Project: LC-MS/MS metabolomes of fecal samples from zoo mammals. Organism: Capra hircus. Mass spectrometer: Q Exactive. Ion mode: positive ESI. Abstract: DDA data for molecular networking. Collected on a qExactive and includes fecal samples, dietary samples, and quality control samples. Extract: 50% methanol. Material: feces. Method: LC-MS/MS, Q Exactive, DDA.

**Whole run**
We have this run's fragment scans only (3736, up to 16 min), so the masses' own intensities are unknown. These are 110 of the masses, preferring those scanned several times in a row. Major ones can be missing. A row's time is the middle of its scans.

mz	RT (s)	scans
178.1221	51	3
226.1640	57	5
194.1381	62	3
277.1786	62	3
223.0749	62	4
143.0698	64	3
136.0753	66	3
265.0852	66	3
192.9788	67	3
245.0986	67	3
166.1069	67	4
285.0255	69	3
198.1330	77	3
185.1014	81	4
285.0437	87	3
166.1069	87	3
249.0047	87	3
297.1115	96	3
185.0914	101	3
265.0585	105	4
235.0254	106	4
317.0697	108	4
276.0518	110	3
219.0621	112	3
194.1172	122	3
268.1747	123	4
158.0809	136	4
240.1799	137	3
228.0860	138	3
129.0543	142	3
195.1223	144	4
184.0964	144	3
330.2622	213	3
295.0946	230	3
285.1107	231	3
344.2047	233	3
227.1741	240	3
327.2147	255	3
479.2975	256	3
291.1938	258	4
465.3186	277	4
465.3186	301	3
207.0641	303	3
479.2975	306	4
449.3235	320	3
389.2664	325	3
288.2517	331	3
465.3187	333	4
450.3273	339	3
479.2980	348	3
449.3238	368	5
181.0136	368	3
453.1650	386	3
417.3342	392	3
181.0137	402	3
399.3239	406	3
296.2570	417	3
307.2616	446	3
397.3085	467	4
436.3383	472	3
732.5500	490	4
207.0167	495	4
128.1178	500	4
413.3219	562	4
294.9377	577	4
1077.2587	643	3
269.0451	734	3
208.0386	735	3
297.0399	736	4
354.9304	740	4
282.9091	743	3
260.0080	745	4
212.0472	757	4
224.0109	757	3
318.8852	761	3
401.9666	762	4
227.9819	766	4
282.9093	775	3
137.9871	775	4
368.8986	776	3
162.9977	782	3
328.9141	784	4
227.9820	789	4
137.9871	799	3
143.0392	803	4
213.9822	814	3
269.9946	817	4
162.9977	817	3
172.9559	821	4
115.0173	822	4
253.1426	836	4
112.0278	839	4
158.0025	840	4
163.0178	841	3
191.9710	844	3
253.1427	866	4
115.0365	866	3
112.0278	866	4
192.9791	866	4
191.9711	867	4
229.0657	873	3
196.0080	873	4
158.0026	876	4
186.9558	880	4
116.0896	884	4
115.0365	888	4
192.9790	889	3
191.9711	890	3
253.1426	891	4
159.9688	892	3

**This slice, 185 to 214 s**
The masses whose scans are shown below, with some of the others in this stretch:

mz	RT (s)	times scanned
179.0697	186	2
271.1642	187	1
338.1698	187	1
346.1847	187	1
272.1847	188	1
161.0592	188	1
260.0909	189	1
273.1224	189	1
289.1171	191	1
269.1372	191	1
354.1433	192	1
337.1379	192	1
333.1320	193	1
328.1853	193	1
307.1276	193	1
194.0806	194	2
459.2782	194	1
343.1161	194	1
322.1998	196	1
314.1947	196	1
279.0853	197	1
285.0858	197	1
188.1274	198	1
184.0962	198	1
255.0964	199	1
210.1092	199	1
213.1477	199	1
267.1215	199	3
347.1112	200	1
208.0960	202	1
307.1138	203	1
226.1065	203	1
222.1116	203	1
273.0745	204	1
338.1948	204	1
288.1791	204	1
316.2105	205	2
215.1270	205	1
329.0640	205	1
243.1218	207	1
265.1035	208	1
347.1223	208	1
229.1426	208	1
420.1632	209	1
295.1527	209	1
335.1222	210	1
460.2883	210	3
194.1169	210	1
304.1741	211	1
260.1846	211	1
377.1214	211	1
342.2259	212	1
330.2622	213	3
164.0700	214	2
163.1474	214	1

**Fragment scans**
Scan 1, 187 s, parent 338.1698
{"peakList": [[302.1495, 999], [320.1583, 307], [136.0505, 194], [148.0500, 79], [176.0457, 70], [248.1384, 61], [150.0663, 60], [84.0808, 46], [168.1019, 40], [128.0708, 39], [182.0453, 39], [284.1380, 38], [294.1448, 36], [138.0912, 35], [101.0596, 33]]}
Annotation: Composition C16H24N3O5+; not identified further. Confidence 0.98.
Annotated peaks:
- m/z 84.0808 C5H10N+
- m/z 136.0505 C6H6N3O+
- m/z 148.0500 C7H6N3O+
- m/z 150.0663 C7H8N3O+
- m/z 168.1019 C9H14NO2+
- m/z 176.0457 C8H6N3O2+
- m/z 248.1384 C13H18N3O2+ (C3H6O3 lost)
- m/z 302.1495 C16H20N3O3+ (2 H2O lost)

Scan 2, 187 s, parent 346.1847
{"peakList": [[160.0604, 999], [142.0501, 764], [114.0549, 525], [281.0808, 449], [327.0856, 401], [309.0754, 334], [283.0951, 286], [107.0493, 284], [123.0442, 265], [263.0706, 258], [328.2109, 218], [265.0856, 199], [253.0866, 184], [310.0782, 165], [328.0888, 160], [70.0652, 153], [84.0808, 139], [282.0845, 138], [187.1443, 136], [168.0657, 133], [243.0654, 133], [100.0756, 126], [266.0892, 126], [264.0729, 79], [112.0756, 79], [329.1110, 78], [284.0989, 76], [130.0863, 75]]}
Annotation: Best ion formula, uncertain: C16H28NO7+. Confidence 0.72.
Annotated peaks:
- m/z 70.0652 C4H8N+
- m/z 84.0808 C5H10N+
- m/z 100.0756 C5H10NO+
- m/z 107.0493 C7H7O+
- m/z 112.0756 C6H10NO+
- m/z 114.0549 C5H8NO2+
- m/z 123.0442 C7H7O2+
- m/z 130.0863 C6H12NO2+
- m/z 142.0501 C6H8NO3+
- m/z 160.0604 C6H10NO4+
- m/z 168.0657 C8H10NO3+

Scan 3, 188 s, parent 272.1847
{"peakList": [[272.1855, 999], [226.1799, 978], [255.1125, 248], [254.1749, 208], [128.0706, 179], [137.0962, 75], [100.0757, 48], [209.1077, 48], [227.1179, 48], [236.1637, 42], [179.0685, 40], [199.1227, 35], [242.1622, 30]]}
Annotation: Ion C14H26NO4+, likely [M+H]+ of C14H25NO4; structure open. Confidence 0.86. Class: Carboxylic acids and derivatives.
Annotated peaks:
- m/z 100.0757 C5H10NO+
- m/z 128.0706 C6H10NO2+
- m/z 137.0962 C9H13O+
- m/z 226.1799 C13H24NO2+ (CH2O2 lost)
- m/z 236.1637 C14H22NO2+ (2 H2O lost)
- m/z 254.1749 C14H24NO3+ (H2O lost)
- m/z 272.1855 precursor

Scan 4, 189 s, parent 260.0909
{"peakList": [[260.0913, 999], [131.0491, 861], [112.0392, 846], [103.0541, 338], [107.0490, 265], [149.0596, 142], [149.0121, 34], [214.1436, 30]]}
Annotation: Composition C14H14NO4+; not identified further. Confidence 0.98.
Annotated peaks:
- m/z 103.0541 C8H7+
- m/z 107.0490 C7H7O+
- m/z 112.0392 C5H6NO2+
- m/z 131.0491 C9H7O+
- m/z 149.0596 C9H9O2+
- m/z 260.0913 precursor

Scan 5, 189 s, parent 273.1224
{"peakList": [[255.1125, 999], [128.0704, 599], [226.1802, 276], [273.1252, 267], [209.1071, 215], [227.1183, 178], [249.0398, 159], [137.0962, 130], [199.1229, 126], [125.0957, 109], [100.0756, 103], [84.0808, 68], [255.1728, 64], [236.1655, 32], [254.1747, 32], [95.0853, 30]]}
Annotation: Ion C15H17N2O3+, likely [M+H]+ of C15H16N2O3; structure open. Confidence 0.96.
Annotated peaks:
- m/z 84.0808 C5H10N+
- m/z 100.0756 C5H10NO+
- m/z 125.0957 C8H13O+
- m/z 128.0704 C6H10NO2+
- m/z 137.0962 C9H13O+
- m/z 199.1229 C13H15N2+ (C2H2O3 lost)
- m/z 209.1071 C14H13N2+ (CH2O2 + H2O lost)
- m/z 227.1183 C14H15N2O+ (CH2O2 lost)
- m/z 255.1125 C15H15N2O2+ (H2O lost)
- m/z 273.1252 precursor

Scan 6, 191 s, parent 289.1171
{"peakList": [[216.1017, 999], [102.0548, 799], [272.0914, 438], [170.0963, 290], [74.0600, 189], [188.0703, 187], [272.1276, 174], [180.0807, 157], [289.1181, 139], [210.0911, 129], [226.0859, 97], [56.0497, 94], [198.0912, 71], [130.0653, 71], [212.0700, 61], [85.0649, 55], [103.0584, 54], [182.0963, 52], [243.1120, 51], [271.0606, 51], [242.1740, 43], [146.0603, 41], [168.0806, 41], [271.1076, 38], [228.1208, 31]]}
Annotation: Composition C15H17N2O4+; not identified further. Confidence 1.00. Class: Harmala alkaloids.
Annotated peaks:
- m/z 56.0497 C3H6N+
- m/z 74.0600 C3H8NO+
- m/z 85.0649 C5H9O+
- m/z 102.0548 C4H8NO2+
- m/z 130.0653 C9H8N+
- m/z 146.0603 C9H8NO+
- m/z 168.0806 C12H10N+
- m/z 170.0963 C12H12N+
- m/z 180.0807 C13H10N+
- m/z 182.0963 C13H12N+
- m/z 188.0703 C11H10NO2+
- m/z 198.0912 C13H12NO+ (C2H5NO3 lost)
- m/z 210.0911 C14H12NO+ (CH5NO3 lost)
- m/z 212.0700 C13H10NO2+ (C2H7NO2 lost)
- m/z 216.1017 C13H14NO2+ (C2H3NO2 lost)
- m/z 226.0859 C14H12NO2+ (CH5NO2 lost)
- m/z 243.1120 C14H15N2O2+ (CH2O2 lost)
- m/z 272.0914 C15H14NO4+ (NH3 lost)
- m/z 289.1181 precursor

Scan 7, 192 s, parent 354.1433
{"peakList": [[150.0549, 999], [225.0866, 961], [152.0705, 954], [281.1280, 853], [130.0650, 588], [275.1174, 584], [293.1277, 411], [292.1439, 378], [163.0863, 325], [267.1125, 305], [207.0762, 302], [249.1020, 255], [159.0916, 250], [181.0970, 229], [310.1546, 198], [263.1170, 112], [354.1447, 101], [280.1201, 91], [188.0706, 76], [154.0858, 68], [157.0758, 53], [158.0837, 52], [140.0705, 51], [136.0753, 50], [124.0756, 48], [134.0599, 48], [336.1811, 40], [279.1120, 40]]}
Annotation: Ion C19H20N3O4+, likely [M+H]+ of C19H19N3O4; structure open. Confidence 0.86.
Ranked candidates for C19H19N3O4 [M+H]+:
- Cc1ncc(CO)c(C2NC(C(=O)O)Cc3c2[nH]c2ccccc32)c1O, p=0.46
- Cc1ncc(CO)c(C=NC(Cc2c[nH]c3ccccc23)C(=O)O)c1O, p=0.09
- O=C(O)C1=CC(=CC=NC(Cc2c[nH]c3ccccc23)C(=O)O)CCN1, p=0.03
- not listed, p=0.42
Annotated peaks:
- m/z 124.0756 C7H10NO+
- m/z 130.0650 C9H8N+
- m/z 134.0599 C8H8NO+
- m/z 136.0753 C8H10NO+
- m/z 140.0705 C7H10NO2+
- m/z 150.0549 C8H8NO2+
- m/z 152.0705 C8H10NO2+
- m/z 154.0858 C8H12NO2+
- m/z 157.0758 C10H9N2+
- m/z 159.0916 C10H11N2+
- m/z 163.0863 C9H11N2O+
- m/z 181.0970 C9H13N2O2+
- m/z 188.0706 C11H10NO2+
- m/z 207.0762 C10H11N2O3+
- m/z 225.0866 C10H13N2O4+
- m/z 249.1020 C16H13N2O+
- m/z 263.1170 C17H15N2O+ (C2H5NO3 lost)
- m/z 267.1125 C16H15N2O2+ (C3H5NO2 lost)
- m/z 275.1174 C18H15N2O+ (CH5NO3 lost)
- m/z 281.1280 C17H17N2O2+ (C2H3NO2 lost)
- m/z 292.1439 C18H18N3O+ (CH2O3 lost)
- m/z 293.1277 C18H17N2O2+ (CH3NO2 lost)
- m/z 310.1546 C18H20N3O2+ (CO2 lost)
- m/z 354.1447 precursor

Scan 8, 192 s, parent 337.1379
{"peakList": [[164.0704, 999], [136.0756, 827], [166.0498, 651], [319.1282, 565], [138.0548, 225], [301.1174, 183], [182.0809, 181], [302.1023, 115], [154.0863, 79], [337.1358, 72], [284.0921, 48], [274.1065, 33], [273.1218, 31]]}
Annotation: Composition C16H21N2O6+; not identified further. Confidence 0.98.
Annotated peaks:
- m/z 136.0756 C8H10NO+
- m/z 138.0548 C7H8NO2+
- m/z 154.0863 C8H12NO2+
- m/z 164.0704 C9H10NO2+
- m/z 166.0498 C8H8NO3+
- m/z 182.0809 C9H12NO3+
- m/z 284.0921 C16H14NO4+ (2 H2O + NH3 lost)
- m/z 301.1174 C16H17N2O4+ (2 H2O lost)
- m/z 302.1023 C16H16NO5+ (H2O + NH3 lost)
- m/z 319.1282 C16H19N2O5+ (H2O lost)
- m/z 337.1358 precursor

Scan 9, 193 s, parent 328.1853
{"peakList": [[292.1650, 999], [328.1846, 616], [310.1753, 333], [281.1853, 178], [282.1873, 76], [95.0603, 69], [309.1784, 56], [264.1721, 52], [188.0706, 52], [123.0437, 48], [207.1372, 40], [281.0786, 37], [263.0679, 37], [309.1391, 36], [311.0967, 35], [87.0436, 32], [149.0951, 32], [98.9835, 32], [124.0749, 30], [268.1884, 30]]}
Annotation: Best ion formula, uncertain: C15H26N3O5+. Confidence 0.83.
Annotated peaks:
- m/z 95.0603 C5H7N2+
- m/z 123.0437 C7H7O2+
- m/z 292.1650 C15H22N3O3+ (2 H2O lost)
- m/z 310.1753 C15H24N3O4+ (H2O lost)
- m/z 328.1846 precursor

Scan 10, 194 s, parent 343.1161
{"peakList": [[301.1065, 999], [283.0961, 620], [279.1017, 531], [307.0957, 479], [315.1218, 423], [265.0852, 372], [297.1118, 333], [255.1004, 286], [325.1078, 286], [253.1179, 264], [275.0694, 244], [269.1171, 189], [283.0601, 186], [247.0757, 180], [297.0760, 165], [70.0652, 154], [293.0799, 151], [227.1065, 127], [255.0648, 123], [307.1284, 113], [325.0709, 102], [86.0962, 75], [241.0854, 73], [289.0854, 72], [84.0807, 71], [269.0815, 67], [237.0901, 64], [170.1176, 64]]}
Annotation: The ion is best explained as C19H19O6+.
Annotated peaks:
- m/z 227.1065 C15H15O2+
- m/z 237.0901 C16H13O2+
- m/z 241.0854 C15H13O3+
- m/z 247.0757 C17H11O2+
- m/z 255.0648 C15H11O4+ (C4H8O2 lost)
- m/z 255.1004 C16H15O3+ (C3H4O3 lost)
- m/z 265.0852 C17H13O3+ (C2H6O3 lost)
- m/z 269.0815 C16H13O4+ (C3H6O2 lost)
- m/z 269.1171 C17H17O3+ (C2H2O3 lost)
- m/z 275.0694 C18H11O3+
- m/z 279.1017 C18H15O3+ (CH2O2 + H2O lost)
- m/z 283.0601 C16H11O5+ (C3H8O lost)
- m/z 283.0961 C17H15O4+ (C2H4O2 lost)
- m/z 289.0854 C19H13O3+ (3 H2O lost)
- m/z 293.0799 C18H13O4+
- m/z 297.0760 C17H13O5+ (C2H6O lost)
- m/z 297.1118 C18H17O4+ (CH2O2 lost)
- m/z 301.1065 C17H17O5+ (C2H2O lost)
- m/z 307.0957 C19H15O4+ (2 H2O lost)
- m/z 315.1218 C18H19O5+ (CO lost)
- m/z 325.1078 C19H17O5+ (H2O lost)

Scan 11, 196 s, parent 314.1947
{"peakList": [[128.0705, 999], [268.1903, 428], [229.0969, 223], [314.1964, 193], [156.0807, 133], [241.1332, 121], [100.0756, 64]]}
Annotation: Best ion formula, uncertain: C16H28NO5+. Confidence 0.54.
Annotated peaks:
- m/z 100.0756 C5H10NO+
- m/z 128.0705 C6H10NO2+
- m/z 156.0807 C11H10N+
- m/z 268.1903 C15H26NO3+ (CH2O2 lost)
- m/z 314.1964 precursor

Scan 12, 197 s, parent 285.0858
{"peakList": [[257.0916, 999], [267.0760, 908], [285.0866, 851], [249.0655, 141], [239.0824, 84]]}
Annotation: Composition C15H13N2O4+; not identified further. Confidence 1.00.
Annotated peaks:
- m/z 239.0824 C14H11N2O2+ (CH2O2 lost)
- m/z 249.0655 C15H9N2O2+ (2 H2O lost)
- m/z 257.0916 C14H13N2O3+ (CO lost)
- m/z 267.0760 C15H11N2O3+ (H2O lost)
- m/z 285.0866 precursor

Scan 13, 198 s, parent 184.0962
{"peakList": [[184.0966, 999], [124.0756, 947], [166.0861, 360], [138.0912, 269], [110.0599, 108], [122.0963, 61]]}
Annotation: Ion C9H14NO3+, likely [M+H]+ of C9H13NO3; structure open. Confidence 0.92.
Ranked candidates for C9H13NO3 [M+H]+:
- CC1(C)OC(=O)C2C(=O)NCCC21, p=0.07
- O=C(O)CC12CCCN1C(=O)CC2 (in silico), p=0.04
- not listed, p=0.89
Annotated peaks:
- m/z 110.0599 C6H8NO+ (C3H6O2 lost)
- m/z 122.0963 C8H12N+ (CH2O3 lost)
- m/z 124.0756 C7H10NO+ (C2H4O2 lost)
- m/z 138.0912 C8H12NO+ (CH2O2 lost)
- m/z 166.0861 C9H12NO2+ (H2O lost)
- m/z 184.0966 precursor

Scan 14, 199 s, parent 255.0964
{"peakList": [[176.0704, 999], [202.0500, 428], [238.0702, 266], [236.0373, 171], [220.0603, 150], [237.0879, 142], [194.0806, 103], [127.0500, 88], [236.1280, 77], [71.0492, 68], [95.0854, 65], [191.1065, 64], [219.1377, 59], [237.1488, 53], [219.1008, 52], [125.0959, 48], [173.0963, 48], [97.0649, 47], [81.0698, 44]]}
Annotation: Composition C11H15N2O5+; not identified further. Confidence 1.00.
Annotated peaks:
- m/z 71.0492 C4H7O+
- m/z 81.0698 C6H9+
- m/z 95.0854 C7H11+
- m/z 97.0649 C6H9O+
- m/z 125.0959 C8H13O+
- m/z 127.0500 C5H7N2O2+
- m/z 176.0704 C10H10NO2+ (CH5NO3 lost)
- m/z 194.0806 C10H12NO3+ (CH3NO2 lost)
- m/z 202.0500 C11H8NO3+ (2 H2O + NH3 lost)
- m/z 220.0603 C11H10NO4+ (H2O + NH3 lost)
- m/z 237.0879 C11H13N2O4+ (H2O lost)
- m/z 238.0702 C11H12NO5+ (NH3 lost)

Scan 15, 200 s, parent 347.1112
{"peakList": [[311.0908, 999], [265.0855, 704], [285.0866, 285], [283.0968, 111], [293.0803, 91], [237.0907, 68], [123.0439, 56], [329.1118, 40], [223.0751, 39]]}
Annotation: Ion C18H19O7+, likely [M+H]+ of C18H18O7; structure open. Confidence 0.92.
Ranked candidates for C18H18O7 [M+H]+:
- Icacenone, O=C1CC2C(CC3OC(=O)C4C3C23COC4(O)C(O)C3)c2occc21, p=0.10
- O=C1OCC(C(O)c2ccc(O)c(O)c2)C1Cc1ccc(O)c(O)c1, p=0.06
- O=C(O)CCCC1=C(CCCC(=O)O)C(=O)c2c(O)cccc2C1=O, p=0.03
- not listed, p=0.81
Annotated peaks:
- m/z 123.0439 C7H7O2+
- m/z 237.0907 C16H13O2+
- m/z 265.0855 C17H13O3+
- m/z 283.0968 C17H15O4+ (CH2O2 + H2O lost)
- m/z 293.0803 C18H13O4+ (3 H2O lost)
- m/z 311.0908 C18H15O5+ (2 H2O lost)

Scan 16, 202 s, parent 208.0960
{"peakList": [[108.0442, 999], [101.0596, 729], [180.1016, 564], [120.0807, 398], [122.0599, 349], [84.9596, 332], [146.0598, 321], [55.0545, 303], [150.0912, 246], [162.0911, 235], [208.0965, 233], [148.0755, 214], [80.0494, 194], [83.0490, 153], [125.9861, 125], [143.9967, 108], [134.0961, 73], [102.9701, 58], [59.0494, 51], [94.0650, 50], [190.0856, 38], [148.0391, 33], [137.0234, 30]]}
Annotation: Composition C11H14NO3+; not identified further. Confidence 0.99.
Annotated peaks:
- m/z 55.0545 C4H7+
- m/z 59.0494 C3H7O+
- m/z 80.0494 C5H6N+
- m/z 83.0490 C5H7O+
- m/z 94.0650 C6H8N+
- m/z 101.0596 C5H9O2+
- m/z 108.0442 C6H6NO+
- m/z 120.0807 C8H10N+ (C3H4O3 lost)
- m/z 122.0599 C7H8NO+ (C4H6O2 lost)
- m/z 134.0961 C9H12N+ (C2H2O3 lost)
- m/z 146.0598 C9H8NO+ (C2H6O2 lost)
- m/z 148.0755 C9H10NO+ (C2H4O2 lost)
- m/z 150.0912 C9H12NO+ (C2H2O2 lost)
- m/z 162.0911 C10H12NO+ (CH2O2 lost)
- m/z 180.1016 C10H14NO2+ (CO lost)
- m/z 208.0965 precursor

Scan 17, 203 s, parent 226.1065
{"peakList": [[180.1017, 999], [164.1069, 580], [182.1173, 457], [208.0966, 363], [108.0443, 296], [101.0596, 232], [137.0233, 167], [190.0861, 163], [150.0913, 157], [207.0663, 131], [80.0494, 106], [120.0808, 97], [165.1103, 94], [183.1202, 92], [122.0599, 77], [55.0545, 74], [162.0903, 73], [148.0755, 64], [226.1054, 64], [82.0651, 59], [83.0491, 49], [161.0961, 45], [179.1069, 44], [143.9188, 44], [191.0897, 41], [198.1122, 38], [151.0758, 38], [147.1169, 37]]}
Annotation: Ion C11H16NO4+, likely [M+H]+ of C11H15NO4; structure open. Confidence 0.97.
Ranked candidates for C11H15NO4 [M+H]+:
- 5-[2-formyl-5-(hydroxymethyl)pyrrol-1-yl]pentanoic acid, O=Cc1ccc(CO)n1CCCCC(=O)O (in silico), p=0.13
- not listed, p=0.87
Annotated peaks:
- m/z 55.0545 C4H7+
- m/z 80.0494 C5H6N+
- m/z 82.0651 C5H8N+
- m/z 83.0491 C5H7O+
- m/z 101.0596 C5H9O2+
- m/z 108.0443 C6H6NO+
- m/z 120.0808 C8H10N+
- m/z 122.0599 C7H8NO+
- m/z 137.0233 C7H5O3+ (C4H11NO lost)
- m/z 148.0755 C9H10NO+ (C2H6O3 lost)
- m/z 150.0913 C9H12NO+ (C2H4O3 lost)
- m/z 162.0903 C10H12NO+ (CH2O2 + H2O lost)
- m/z 164.1069 C10H14NO+ (CH2O3 lost)
- m/z 180.1017 C10H14NO2+ (CH2O2 lost)
- m/z 182.1173 C10H16NO2+ (CO2 lost)
- m/z 190.0861 C11H12NO2+ (2 H2O lost)
- m/z 208.0966 C11H14NO3+ (H2O lost)
- m/z 226.1054 precursor

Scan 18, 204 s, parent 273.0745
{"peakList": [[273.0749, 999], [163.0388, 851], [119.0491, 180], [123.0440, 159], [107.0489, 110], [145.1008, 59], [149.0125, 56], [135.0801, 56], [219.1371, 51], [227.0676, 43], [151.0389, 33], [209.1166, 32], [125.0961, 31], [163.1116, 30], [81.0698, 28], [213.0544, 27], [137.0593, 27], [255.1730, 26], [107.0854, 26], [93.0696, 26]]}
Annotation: Composition C15H13O5+; not identified further. Confidence 1.00.
Annotated peaks:
- m/z 107.0489 C7H7O+
- m/z 119.0491 C8H7O+
- m/z 123.0440 C7H7O2+
- m/z 163.0388 C9H7O3+
- m/z 273.0749 precursor

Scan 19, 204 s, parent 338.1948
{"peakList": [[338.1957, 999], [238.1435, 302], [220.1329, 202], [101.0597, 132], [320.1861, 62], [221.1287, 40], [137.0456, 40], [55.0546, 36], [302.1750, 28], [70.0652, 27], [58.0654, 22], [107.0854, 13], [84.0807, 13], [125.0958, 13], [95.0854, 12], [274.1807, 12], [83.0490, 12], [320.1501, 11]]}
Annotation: Composition C18H28NO5+; not identified further. Confidence 0.98.
Ranked candidates for C18H27NO5 [M+H]+:
- Neosarranicine, CC=C(C)C(=O)OC1CCN2CCC(COC(=O)C(=CC)CO)C12, p=0.11
- 3,6-tigloyloxy-7-hydroxytropane, CC=C(C)C(=O)OC1CC2C(O)C(OC(=O)C(C)=CC)C(C1)N2C, p=0.05
- not listed, p=0.84
Annotated peaks:
- m/z 55.0546 C4H7+
- m/z 58.0654 C3H8N+
- m/z 70.0652 C4H8N+
- m/z 84.0807 C5H10N+
- m/z 101.0597 C5H9O2+
- m/z 107.0854 C8H11+
- m/z 125.0958 C8H13O+
- m/z 220.1329 C13H18NO2+
- m/z 238.1435 C13H20NO3+
- m/z 302.1750 C18H24NO3+ (2 H2O lost)
- m/z 320.1861 C18H26NO4+ (H2O lost)
- m/z 338.1957 precursor

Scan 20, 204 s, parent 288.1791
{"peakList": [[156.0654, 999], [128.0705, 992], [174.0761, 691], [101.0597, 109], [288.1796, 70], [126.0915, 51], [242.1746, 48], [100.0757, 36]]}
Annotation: Ion C14H26NO5+, likely [M+H]+ of C14H25NO5; structure open. Confidence 0.90. Class: Carboxylic acids and derivatives.
Annotated peaks:
- m/z 101.0597 C5H9O2+
- m/z 126.0915 C7H12NO+
- m/z 128.0705 C6H10NO2+
- m/z 156.0654 C7H10NO3+
- m/z 174.0761 C7H12NO4+
- m/z 242.1746 C13H24NO3+ (CH2O2 lost)
- m/z 288.1796 precursor

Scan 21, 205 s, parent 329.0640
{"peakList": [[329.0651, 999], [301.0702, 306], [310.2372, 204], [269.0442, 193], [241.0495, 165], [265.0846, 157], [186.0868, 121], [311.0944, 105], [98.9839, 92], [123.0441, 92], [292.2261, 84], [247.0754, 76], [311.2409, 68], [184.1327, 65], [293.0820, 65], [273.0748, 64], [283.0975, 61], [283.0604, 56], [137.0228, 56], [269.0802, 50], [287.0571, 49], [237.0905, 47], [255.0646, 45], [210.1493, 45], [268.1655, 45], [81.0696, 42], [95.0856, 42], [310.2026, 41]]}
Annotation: Composition C17H13O7+; not identified further.

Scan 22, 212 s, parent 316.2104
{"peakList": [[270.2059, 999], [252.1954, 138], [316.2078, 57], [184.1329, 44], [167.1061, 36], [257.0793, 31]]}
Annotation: Ion C16H30NO5+, likely [M+H]+ of C16H29NO5; structure open. Confidence 0.89. Class: Carboxylic acids and derivatives.
Annotated peaks:
- m/z 184.1329 C10H18NO2+
- m/z 252.1954 C15H26NO2+ (CH2O2 + H2O lost)
- m/z 270.2059 C15H28NO3+ (CH2O2 lost)

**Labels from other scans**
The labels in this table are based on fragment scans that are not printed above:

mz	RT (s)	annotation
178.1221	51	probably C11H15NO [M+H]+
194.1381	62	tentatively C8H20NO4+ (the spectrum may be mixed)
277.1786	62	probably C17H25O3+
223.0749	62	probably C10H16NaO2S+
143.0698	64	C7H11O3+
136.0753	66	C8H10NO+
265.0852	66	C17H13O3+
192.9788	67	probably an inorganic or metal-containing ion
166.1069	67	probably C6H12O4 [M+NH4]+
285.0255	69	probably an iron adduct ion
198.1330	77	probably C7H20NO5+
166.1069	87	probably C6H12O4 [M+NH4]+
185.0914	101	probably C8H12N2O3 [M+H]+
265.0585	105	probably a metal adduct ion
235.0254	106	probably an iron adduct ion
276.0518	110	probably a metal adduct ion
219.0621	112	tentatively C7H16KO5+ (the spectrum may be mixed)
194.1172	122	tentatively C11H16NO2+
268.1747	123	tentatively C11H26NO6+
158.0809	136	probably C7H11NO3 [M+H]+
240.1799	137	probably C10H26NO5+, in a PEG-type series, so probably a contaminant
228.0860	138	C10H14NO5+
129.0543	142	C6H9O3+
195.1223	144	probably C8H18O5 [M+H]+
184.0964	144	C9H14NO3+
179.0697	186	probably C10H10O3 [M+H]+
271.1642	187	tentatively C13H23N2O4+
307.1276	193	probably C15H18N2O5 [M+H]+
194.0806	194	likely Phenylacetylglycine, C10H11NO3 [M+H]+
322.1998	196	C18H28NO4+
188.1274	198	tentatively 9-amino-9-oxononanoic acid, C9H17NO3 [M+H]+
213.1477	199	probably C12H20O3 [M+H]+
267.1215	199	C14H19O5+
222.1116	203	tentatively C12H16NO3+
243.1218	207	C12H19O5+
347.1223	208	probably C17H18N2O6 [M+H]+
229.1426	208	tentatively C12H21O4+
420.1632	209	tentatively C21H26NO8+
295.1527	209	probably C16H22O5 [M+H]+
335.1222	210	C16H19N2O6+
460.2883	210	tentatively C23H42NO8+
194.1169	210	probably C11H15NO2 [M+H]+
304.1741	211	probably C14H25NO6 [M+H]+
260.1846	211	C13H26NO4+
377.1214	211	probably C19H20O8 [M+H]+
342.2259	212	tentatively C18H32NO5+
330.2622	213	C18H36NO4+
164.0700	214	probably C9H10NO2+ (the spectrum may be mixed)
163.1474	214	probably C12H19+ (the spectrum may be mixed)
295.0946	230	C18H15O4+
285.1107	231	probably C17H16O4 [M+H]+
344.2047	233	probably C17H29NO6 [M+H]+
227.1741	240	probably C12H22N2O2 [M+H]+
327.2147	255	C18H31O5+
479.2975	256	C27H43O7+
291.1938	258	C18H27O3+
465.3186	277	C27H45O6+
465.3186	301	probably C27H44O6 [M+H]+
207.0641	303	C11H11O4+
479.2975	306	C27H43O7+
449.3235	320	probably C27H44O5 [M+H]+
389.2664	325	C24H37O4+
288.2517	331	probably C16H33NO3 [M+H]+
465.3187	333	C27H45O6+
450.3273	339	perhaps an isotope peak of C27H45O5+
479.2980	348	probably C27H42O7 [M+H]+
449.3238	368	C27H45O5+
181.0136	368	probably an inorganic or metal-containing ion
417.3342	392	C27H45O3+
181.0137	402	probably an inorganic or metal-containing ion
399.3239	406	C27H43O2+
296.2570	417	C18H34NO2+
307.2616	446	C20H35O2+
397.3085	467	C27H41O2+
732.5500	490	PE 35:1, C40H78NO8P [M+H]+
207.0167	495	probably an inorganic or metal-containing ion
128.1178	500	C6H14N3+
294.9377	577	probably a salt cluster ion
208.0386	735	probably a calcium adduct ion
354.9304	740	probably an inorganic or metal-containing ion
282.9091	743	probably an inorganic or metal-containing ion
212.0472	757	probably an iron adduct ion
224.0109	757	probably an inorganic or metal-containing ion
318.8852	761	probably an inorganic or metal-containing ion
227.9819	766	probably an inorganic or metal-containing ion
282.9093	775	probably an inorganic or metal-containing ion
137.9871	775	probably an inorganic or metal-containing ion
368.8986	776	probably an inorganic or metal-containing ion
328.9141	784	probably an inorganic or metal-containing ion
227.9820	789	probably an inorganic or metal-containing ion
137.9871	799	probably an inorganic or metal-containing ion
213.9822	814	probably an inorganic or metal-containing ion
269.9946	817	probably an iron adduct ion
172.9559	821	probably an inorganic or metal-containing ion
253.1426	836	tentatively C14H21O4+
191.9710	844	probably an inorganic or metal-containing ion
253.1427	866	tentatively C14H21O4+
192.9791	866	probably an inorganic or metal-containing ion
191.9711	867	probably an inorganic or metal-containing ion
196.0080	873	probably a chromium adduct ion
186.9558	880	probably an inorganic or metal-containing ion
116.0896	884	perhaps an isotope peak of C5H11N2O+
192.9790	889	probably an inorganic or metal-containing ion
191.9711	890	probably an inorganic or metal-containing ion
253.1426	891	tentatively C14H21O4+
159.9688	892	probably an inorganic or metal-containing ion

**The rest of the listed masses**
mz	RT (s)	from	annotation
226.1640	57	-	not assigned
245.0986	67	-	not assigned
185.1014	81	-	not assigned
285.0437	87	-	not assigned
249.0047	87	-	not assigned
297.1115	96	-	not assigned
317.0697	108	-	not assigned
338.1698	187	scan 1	C16H24N3O5+
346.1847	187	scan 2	tentatively C16H28NO7+
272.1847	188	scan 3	probably C14H25NO4 [M+H]+
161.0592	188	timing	probably [M+H-H2O]+ of the molecule that gives 179.0697 (C10H10O3)
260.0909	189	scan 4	C14H14NO4+
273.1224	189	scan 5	probably C15H16N2O3 [M+H]+
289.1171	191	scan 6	C15H17N2O4+
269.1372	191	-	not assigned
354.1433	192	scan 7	probably C19H19N3O4 [M+H]+
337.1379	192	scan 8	C16H21N2O6+
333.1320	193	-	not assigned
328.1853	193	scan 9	tentatively C15H26N3O5+
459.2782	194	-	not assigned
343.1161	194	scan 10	C19H19O6+
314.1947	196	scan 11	tentatively C16H28NO5+
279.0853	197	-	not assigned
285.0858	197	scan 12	C15H13N2O4+
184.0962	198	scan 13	probably C9H13NO3 [M+H]+
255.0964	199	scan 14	C11H15N2O5+
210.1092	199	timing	probably [M+Na]+ of the molecule that gives 188.1274 (tentatively 9-amino-9-oxononanoic acid)
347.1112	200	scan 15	probably C18H18O7 [M+H]+
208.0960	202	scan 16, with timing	probably [M+H-H2O]+ of the molecule that gives 226.1065 (C11H15NO4)
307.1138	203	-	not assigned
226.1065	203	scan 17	probably C11H15NO4 [M+H]+
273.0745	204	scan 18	C15H13O5+
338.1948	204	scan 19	C18H28NO5+
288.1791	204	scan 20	probably C14H25NO5 [M+H]+
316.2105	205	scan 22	probably C16H29NO5 [M+H]+
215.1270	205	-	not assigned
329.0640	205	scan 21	probably C17H13O7+
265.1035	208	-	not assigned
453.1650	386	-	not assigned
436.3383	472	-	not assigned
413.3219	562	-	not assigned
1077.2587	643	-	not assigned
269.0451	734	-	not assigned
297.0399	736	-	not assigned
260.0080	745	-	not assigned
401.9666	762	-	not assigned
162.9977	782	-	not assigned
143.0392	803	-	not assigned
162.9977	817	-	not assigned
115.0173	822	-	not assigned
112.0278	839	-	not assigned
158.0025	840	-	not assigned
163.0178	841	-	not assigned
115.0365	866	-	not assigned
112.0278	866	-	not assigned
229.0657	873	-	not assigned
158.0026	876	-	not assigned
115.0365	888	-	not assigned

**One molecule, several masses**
- At 186 s, 2 masses probably come from one molecule, C10H10O3: 179.0697 [M+H]+ and 161.0592 [M+H-H2O]+.
- At 198 s, 2 masses probably come from one molecule, tentatively 9-amino-9-oxononanoic acid (C9H17NO3): 188.1274 [M+H]+ and 210.1092 [M+Na]+.
- At 203 s, 2 masses probably come from one molecule, C11H15NO4: 226.1065 [M+H]+ and 208.0960 [M+H-H2O]+.